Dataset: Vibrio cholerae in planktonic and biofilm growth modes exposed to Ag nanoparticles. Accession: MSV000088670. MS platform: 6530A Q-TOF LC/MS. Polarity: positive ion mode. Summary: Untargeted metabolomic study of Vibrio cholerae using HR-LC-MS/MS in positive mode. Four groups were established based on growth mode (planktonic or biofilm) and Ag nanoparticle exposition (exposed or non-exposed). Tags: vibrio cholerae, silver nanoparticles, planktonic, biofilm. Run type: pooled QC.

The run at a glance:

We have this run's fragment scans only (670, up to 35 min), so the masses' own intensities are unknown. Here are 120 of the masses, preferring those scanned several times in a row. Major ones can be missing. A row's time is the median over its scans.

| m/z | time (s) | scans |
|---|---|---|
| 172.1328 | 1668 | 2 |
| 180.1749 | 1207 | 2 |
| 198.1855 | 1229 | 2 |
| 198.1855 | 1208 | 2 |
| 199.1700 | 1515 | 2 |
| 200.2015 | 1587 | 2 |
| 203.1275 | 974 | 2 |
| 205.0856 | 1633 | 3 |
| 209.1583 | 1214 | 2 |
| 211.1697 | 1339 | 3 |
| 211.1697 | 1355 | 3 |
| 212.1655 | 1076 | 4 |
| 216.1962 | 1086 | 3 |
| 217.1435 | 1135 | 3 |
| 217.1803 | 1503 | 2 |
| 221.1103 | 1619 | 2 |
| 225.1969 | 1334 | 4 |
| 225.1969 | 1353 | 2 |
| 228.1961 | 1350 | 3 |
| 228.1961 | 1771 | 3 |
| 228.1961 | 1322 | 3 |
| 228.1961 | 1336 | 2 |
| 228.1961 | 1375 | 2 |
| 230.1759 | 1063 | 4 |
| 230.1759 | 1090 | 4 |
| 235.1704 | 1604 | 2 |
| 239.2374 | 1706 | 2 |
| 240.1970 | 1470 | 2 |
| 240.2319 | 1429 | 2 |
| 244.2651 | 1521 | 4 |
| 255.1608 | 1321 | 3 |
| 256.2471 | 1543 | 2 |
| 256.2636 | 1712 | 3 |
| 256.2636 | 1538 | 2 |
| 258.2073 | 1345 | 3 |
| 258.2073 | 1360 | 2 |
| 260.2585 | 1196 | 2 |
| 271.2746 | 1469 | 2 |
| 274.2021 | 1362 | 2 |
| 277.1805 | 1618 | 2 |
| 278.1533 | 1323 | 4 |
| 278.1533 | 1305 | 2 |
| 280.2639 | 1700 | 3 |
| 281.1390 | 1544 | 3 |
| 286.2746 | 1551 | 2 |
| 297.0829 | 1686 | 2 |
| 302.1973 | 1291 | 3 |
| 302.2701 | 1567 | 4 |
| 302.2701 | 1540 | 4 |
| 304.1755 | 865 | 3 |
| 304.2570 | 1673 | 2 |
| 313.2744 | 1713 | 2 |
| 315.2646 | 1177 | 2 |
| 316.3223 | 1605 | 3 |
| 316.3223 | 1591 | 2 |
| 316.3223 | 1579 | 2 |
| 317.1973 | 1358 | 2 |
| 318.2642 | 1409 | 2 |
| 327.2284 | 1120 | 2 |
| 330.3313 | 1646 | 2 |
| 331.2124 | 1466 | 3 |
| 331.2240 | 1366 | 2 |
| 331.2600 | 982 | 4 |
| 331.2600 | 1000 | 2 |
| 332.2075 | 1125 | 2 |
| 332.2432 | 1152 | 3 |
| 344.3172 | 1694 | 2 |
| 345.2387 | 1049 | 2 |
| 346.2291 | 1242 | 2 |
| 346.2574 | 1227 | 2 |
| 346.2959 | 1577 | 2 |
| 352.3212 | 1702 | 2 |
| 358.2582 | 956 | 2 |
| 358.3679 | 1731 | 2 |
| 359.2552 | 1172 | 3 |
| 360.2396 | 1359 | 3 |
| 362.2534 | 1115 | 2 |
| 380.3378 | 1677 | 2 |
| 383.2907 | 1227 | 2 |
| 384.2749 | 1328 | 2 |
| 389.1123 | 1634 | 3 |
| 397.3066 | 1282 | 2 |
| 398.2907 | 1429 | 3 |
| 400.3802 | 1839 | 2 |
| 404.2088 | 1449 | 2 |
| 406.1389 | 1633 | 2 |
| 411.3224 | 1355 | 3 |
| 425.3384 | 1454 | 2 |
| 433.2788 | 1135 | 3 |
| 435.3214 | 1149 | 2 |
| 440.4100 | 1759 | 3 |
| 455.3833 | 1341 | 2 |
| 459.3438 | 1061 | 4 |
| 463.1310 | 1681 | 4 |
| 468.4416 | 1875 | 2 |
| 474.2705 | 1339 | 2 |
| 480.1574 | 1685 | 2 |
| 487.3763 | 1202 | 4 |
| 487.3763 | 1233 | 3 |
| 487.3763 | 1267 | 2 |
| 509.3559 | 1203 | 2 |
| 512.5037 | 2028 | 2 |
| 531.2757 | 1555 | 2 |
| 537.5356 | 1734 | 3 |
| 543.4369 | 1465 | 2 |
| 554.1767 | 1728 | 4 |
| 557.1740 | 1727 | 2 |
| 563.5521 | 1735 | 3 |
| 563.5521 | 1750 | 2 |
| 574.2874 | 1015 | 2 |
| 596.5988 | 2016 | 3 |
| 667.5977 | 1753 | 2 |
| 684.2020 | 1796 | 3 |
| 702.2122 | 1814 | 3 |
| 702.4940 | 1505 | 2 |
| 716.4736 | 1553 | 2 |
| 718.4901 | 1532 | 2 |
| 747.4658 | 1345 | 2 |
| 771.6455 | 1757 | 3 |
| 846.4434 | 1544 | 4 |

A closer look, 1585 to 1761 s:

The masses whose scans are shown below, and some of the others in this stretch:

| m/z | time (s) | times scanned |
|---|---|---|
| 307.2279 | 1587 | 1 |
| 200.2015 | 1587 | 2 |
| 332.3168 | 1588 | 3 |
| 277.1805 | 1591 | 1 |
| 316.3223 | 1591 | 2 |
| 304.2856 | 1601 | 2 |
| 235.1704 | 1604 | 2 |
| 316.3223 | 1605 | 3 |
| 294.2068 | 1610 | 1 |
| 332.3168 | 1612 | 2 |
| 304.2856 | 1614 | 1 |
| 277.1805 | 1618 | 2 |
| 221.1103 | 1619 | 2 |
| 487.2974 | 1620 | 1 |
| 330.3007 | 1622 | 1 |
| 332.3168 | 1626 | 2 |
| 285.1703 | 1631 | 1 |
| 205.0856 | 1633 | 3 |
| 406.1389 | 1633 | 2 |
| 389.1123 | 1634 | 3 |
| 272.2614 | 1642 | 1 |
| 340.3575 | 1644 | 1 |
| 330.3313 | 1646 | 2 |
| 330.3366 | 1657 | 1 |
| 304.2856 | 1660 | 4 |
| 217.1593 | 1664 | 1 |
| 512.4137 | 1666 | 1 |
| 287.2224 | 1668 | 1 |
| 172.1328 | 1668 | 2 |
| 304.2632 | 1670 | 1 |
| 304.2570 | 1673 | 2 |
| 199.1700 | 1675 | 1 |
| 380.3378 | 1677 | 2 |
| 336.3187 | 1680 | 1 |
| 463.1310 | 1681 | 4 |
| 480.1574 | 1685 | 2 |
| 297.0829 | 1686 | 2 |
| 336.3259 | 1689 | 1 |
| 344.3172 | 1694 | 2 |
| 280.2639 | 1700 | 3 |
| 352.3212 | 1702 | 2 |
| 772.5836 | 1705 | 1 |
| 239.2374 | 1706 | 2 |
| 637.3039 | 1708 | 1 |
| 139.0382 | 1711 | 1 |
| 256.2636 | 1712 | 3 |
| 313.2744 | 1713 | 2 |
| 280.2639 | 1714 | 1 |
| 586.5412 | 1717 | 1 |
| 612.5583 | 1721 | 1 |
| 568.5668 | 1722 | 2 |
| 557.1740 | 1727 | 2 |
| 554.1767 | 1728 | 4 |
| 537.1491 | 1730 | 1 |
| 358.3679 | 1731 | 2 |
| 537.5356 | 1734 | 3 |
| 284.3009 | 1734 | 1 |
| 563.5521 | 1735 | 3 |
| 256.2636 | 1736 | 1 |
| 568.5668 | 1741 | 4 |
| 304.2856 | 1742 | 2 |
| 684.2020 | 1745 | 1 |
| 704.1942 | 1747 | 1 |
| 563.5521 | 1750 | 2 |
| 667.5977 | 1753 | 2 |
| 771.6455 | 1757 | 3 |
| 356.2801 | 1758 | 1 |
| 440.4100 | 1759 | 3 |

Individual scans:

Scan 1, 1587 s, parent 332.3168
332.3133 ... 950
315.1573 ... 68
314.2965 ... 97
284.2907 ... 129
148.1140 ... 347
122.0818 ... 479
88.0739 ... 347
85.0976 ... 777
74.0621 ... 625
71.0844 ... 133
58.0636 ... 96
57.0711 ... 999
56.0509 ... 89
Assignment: Tentative composition C19H42NO3+. The call may need more than this one scan.

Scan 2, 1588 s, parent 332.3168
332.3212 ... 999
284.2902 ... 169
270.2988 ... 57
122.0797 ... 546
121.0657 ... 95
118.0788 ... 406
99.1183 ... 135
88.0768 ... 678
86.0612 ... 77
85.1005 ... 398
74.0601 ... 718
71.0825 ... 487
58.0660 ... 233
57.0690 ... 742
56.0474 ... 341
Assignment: By mass alone: 85.1005 C6H13+, 74.0601 C3H8NO+, 58.0660 C3H8N+, 57.0690 C4H9+.

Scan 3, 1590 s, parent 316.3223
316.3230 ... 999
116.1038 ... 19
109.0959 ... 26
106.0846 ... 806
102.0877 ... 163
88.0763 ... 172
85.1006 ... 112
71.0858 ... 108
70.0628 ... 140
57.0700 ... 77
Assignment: By mass alone: 88.0763 C4H10NO+, 85.1006 C6H13+, 71.0858 C5H11+, 57.0700 C4H9+.

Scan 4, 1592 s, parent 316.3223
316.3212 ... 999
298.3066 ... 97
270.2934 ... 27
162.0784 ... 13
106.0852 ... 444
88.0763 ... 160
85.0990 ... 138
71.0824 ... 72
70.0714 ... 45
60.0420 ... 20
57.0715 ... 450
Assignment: Tentative composition C19H42NO2+. A better scan would help confirm this.

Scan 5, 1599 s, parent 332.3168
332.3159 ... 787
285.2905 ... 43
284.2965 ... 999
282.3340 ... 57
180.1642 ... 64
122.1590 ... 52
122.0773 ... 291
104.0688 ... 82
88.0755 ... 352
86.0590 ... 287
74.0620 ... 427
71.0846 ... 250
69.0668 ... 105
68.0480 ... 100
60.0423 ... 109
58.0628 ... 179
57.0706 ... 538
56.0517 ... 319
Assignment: Tentative composition C19H42NO3+. A better scan would help confirm this.

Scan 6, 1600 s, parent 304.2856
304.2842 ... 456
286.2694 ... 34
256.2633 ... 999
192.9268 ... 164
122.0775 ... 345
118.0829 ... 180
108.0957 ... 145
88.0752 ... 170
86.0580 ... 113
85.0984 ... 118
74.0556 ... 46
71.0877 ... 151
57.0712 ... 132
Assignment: Tentative composition C17H38NO3+. The call may need more than this one scan.

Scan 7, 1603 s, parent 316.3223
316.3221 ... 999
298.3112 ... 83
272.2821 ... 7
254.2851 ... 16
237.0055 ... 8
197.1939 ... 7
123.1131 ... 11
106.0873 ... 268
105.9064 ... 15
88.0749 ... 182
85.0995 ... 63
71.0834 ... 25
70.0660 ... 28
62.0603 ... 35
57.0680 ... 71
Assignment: Losses from the precursor: H2O to 298.3112. Tentative composition C19H42NO2+. A better scan would help confirm this.

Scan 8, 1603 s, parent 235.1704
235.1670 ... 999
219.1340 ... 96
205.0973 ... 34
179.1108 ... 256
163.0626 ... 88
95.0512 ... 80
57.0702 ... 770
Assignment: Likely formula C15H22O2 ([M+H]+, ion C15H23O2+). A better scan would help confirm this. Confidence 0.82.
Candidates for C15H22O2 [M+H]+, with the chance of each:
  3,5-Ditert-butyl-4-hydroxybenzaldehyde, CC(C)(C)c1cc(C=O)cc(C(C)(C)C)c1O 0.32
  3,5-Di-tert-butylsalicylaldehyde, CC(C)(C)c1cc(C=O)c(O)c(C(C)(C)C)c1 0.03
  not listed 0.65

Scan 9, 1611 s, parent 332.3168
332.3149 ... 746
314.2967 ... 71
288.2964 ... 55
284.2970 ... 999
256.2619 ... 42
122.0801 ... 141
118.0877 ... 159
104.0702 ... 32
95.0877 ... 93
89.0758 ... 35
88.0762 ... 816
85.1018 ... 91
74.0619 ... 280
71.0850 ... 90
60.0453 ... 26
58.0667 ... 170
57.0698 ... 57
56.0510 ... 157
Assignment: Tentative composition C19H42NO3+. A better scan would help confirm this.

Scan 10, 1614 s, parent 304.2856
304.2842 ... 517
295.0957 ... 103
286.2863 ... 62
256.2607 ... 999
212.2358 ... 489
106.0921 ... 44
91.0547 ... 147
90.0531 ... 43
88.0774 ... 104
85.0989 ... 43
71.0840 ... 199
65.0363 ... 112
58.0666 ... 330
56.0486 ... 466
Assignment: Tentative composition C17H38NO3+. A better scan would help confirm this.

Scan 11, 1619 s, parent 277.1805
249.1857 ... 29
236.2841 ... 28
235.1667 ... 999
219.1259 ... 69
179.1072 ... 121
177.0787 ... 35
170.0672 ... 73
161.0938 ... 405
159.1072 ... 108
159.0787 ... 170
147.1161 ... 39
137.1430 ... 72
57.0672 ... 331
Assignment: The ion is C17H25O3+. A better scan would help confirm this. Much of the strong signal is not assigned to this ion.

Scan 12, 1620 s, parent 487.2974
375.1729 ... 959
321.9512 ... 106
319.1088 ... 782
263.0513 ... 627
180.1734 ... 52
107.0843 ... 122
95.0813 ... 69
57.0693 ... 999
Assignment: Tentatively CC(C)(C)c1cc2c(c(C(C)(C)C)c1)OP(=O)(O)Oc1c(cc(C(C)(C)C)cc1C(C)(C)C)C2 (C29H43O4P, [M+H]+). Confidence 0.50. Likely class: Organic phosphoric acids and derivatives.
Candidates for C29H43O4P [M+H]+, with the chance of each:
  CC(C)(C)c1cc2c(c(C(C)(C)C)c1)OP(=O)(O)Oc1c(cc(C(C)(C)C)cc1C(C)(C)C)C2 0.50
  CC(C)(C)c1ccc2c(C(C)(C)C)c1Cc1c(C(C)(C)C)ccc(c1C(C)(C)C)OP(=O)(O)O2 0.04
  COP1(=O)Oc2c(cc(C(C)(C)C)cc2C(C)(C)C)-c2cc(C(C)(C)C)cc(C(C)(C)C)c2O1 0.04
  CC(C)(C)c1cc2c(c(C(C)(C)C)c1)Cc1c(cc(C(C)(C)C)cc1C(C)(C)C)OP(=O)(O)O2 0.04
  not listed 0.38

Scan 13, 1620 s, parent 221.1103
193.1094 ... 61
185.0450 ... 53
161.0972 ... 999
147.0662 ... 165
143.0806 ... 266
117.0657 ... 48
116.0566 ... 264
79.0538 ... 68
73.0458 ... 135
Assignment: By mass alone: 143.0806 C6H11N2O2+, 79.0538 C6H7+.

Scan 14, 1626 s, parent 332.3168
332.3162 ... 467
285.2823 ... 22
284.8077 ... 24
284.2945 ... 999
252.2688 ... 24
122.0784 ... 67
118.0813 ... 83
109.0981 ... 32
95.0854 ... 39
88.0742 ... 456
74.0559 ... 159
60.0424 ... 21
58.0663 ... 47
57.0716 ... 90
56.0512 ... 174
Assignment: The ion is C19H42NO3+. A better scan would help confirm this. Confidence 0.96.

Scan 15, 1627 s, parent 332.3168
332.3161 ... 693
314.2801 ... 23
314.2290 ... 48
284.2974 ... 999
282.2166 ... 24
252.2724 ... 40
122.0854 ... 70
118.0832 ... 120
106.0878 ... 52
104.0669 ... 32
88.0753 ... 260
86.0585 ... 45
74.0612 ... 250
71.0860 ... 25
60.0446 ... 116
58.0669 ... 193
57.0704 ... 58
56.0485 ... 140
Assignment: The ion is C19H42NO3+. A better scan would help confirm this.

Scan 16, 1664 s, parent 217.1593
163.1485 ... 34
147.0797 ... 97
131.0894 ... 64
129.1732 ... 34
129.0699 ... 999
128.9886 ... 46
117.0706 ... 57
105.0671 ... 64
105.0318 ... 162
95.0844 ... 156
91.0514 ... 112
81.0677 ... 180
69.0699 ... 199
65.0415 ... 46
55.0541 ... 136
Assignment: Likely formula C15H20O ([M+H]+, ion C15H21O+). Confidence 0.89.
Candidates for C15H20O [M+H]+, with the chance of each:
  alpha-hexylcinnamaldehyde, CCCCCCC(C=O)=Cc1ccccc1 0.38
  3-[(3-methylidene-6-propan-2-ylcyclohexen-1-yl)methyl]furan, C=C1C=C(Cc2ccoc2)C(C(C)C)CC1 0.03
  3-[(2E,4E,6E)-4,8-dimethylnona-2,4,6-trienyl]furan, CC(C=CCc1ccoc1)=CC=CC(C)C 0.03
  not listed 0.56

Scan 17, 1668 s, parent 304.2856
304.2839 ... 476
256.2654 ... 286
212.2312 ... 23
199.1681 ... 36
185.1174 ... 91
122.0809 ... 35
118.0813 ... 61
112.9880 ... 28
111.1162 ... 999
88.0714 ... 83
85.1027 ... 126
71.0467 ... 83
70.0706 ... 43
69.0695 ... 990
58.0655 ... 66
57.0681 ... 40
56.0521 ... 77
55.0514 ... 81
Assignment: Tentative composition C17H38NO3+. A better scan would help confirm this. Confidence 0.85.

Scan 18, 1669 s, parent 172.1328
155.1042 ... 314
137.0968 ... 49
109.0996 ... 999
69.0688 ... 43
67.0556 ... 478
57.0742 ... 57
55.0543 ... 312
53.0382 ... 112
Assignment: The ion is C9H18NO2+. A better scan would help confirm this.

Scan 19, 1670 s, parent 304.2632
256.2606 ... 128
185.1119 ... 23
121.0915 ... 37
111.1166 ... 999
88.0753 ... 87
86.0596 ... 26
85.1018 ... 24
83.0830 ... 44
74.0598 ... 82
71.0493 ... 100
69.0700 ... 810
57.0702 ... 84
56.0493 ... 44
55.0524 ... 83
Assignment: By mass alone: 111.1166 C8H15+, 88.0753 C4H10NO+, 71.0493 C4H7O+, 69.0700 C5H9+, 57.0702 C4H9+. Tentative formulas, best first: C20H34NO+ 0.75. If right, neutral C20H33NO, [M+H]+.

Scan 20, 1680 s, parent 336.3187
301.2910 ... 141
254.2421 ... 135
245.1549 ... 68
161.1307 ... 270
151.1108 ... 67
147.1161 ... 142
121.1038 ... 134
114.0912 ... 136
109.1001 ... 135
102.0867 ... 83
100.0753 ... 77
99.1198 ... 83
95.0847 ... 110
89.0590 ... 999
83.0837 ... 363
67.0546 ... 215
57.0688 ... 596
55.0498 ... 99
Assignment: By mass alone: 95.0847 C7H11+, 89.0590 C4H9O2+, 67.0546 C5H7+, 57.0688 C4H9+. Commonly read as 89.0590 (polyethylene glycol unit), though other structures fit.

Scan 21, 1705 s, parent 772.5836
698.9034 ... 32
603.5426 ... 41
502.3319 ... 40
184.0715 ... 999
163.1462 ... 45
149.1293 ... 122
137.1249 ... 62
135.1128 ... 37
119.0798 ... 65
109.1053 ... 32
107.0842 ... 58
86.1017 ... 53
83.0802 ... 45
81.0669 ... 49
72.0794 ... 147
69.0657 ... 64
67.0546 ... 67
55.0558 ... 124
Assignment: Tentative composition C43H83NO8P+. Confidence 0.82.

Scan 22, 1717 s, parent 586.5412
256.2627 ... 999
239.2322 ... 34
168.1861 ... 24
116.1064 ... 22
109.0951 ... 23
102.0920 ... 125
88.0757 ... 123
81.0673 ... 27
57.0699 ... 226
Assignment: The ion is C35H72NO5+. Confidence 0.94.

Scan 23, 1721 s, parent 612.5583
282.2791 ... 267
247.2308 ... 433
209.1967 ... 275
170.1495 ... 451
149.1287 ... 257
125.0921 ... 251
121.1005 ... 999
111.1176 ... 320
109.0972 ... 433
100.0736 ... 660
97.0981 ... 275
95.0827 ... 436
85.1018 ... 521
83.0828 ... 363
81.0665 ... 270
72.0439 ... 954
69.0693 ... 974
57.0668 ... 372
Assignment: Tentative composition C37H74NO5+.

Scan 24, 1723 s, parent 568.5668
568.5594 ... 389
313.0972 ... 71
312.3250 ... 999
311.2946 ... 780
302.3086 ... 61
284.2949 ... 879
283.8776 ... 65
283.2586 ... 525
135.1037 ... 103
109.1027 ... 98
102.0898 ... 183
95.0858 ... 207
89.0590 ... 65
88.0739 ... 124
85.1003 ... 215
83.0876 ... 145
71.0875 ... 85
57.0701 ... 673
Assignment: The ion is C36H74NO3+. A better scan would help confirm this. Confidence 0.97.

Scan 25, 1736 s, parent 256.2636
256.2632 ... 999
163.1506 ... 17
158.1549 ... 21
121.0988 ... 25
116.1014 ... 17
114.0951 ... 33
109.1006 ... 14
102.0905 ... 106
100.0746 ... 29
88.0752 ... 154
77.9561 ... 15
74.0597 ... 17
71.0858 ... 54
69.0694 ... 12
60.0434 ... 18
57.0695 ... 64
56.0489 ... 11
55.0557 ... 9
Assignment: The ion is C16H34NO+. May be an in-source fragment. Confidence 1.00.

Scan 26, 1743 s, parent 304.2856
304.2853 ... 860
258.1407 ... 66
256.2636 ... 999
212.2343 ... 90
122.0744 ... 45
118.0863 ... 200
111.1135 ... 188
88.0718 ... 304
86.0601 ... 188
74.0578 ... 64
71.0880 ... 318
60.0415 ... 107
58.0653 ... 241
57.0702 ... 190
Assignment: Tentative composition C17H38NO3+. A better scan would help confirm this. Confidence 0.79.

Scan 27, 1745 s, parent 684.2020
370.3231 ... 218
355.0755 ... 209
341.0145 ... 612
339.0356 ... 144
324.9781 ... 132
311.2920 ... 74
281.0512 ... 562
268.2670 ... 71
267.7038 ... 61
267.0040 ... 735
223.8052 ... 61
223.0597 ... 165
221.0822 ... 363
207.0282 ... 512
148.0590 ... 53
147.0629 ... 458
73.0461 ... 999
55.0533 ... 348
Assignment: Likely siloxane background ion. Confidence 0.95.

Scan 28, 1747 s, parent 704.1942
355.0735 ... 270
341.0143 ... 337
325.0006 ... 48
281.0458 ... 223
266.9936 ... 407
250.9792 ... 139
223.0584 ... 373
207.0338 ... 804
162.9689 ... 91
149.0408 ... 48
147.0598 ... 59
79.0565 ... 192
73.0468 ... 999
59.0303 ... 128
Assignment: Likely siloxane background ion. Confidence 0.95.

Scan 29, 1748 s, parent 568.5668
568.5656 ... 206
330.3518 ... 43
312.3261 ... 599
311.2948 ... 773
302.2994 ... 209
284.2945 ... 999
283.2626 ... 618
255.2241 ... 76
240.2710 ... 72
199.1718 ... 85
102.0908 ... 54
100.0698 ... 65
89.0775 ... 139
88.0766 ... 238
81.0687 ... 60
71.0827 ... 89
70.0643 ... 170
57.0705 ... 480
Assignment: The ion is C36H74NO3+. Confidence 0.99. Likely class: Fatty Acyls.

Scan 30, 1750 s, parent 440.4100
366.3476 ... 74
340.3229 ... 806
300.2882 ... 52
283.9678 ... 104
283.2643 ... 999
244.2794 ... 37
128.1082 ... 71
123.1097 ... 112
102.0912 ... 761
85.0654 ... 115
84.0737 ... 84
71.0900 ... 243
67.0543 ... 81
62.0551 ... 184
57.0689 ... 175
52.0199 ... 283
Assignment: Tentative composition C27H54NO3+. The call may need more than this one scan. Confidence 0.65.

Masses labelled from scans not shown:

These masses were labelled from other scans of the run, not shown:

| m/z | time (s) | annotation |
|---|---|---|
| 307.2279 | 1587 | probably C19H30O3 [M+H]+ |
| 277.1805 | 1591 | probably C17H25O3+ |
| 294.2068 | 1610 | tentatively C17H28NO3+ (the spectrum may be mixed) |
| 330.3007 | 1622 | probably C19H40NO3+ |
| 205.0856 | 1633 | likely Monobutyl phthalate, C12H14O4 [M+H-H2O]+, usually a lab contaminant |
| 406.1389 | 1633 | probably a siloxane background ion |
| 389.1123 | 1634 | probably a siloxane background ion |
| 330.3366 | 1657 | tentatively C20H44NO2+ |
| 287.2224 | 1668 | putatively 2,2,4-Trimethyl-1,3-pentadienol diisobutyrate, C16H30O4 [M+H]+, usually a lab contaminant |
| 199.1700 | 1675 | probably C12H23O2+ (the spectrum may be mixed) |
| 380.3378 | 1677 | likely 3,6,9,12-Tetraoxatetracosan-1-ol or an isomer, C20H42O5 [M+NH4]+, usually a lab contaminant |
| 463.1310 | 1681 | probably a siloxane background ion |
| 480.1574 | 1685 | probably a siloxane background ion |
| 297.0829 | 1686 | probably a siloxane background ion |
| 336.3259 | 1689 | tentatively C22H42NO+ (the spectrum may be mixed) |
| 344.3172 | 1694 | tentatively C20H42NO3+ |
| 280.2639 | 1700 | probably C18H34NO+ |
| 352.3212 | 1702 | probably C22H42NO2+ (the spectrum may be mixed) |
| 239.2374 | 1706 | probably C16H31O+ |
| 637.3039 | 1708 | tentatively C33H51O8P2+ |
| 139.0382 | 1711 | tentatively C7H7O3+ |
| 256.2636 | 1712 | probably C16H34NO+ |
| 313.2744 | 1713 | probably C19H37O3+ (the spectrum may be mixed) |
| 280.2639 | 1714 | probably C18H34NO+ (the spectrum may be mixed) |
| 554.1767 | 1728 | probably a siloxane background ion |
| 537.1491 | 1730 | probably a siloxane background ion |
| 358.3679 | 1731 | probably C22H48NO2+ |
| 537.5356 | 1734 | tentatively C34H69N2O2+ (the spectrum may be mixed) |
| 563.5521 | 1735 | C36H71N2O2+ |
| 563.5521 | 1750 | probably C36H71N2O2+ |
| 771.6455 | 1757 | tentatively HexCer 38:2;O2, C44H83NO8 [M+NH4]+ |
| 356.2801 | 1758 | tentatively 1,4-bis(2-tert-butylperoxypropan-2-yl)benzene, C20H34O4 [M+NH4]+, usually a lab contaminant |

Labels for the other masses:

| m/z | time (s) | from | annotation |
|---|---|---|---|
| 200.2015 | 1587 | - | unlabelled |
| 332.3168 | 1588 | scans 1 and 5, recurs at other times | tentatively C19H42NO3+ (perhaps background, or a peak's tail) |
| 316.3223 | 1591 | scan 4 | tentatively C19H42NO2+ |
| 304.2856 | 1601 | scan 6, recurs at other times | tentatively C17H38NO3+ (perhaps background, or a peak's tail) |
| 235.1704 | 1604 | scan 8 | probably C15H22O2 [M+H]+ |
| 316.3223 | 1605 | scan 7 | tentatively C19H42NO2+ |
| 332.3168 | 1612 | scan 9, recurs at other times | tentatively C19H42NO3+ (perhaps background, or a peak's tail) |
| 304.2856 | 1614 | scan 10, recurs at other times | tentatively C17H38NO3+ (perhaps background, or a peak's tail) |
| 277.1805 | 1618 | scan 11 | probably C17H25O3+ (the spectrum may be mixed) |
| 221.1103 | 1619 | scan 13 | unlabelled |
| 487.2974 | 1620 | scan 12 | tentatively CC(C)(C)c1cc2c(c(C(C)(C)C)c1)OP(=O)(O)Oc1c(cc(C(C)(C)C)cc1C(C)(C)C)C2, C29H43O4P [M+H]+, usually a lab contaminant |
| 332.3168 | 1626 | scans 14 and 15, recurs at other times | probably C19H42NO3+ (perhaps background, or a peak's tail) |
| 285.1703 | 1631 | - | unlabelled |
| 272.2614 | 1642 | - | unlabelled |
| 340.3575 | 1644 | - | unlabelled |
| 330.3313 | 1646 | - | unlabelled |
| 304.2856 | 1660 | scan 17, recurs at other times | tentatively C17H38NO3+ (perhaps background, or a peak's tail) |
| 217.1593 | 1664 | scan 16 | probably C15H20O [M+H]+ |
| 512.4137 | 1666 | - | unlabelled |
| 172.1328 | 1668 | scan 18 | probably C9H18NO2+ |
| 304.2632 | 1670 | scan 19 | unlabelled |
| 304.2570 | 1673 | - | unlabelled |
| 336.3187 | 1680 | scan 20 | unlabelled |
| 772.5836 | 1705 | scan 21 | tentatively C43H83NO8P+ |
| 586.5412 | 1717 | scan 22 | C35H72NO5+ |
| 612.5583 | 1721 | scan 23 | tentatively C37H74NO5+ |
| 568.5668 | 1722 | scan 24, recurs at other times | probably C36H74NO3+ (perhaps background, or a peak's tail) |
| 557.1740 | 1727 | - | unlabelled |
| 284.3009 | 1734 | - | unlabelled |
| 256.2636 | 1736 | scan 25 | C16H34NO+ |
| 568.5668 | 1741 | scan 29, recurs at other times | C36H74NO3+ (perhaps background, or a peak's tail) |
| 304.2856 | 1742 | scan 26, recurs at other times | tentatively C17H38NO3+ (perhaps background, or a peak's tail) |
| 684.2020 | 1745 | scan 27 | probably a siloxane background ion |
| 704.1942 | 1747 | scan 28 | probably a siloxane background ion |
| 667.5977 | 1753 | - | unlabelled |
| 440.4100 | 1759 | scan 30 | tentatively C27H54NO3+ |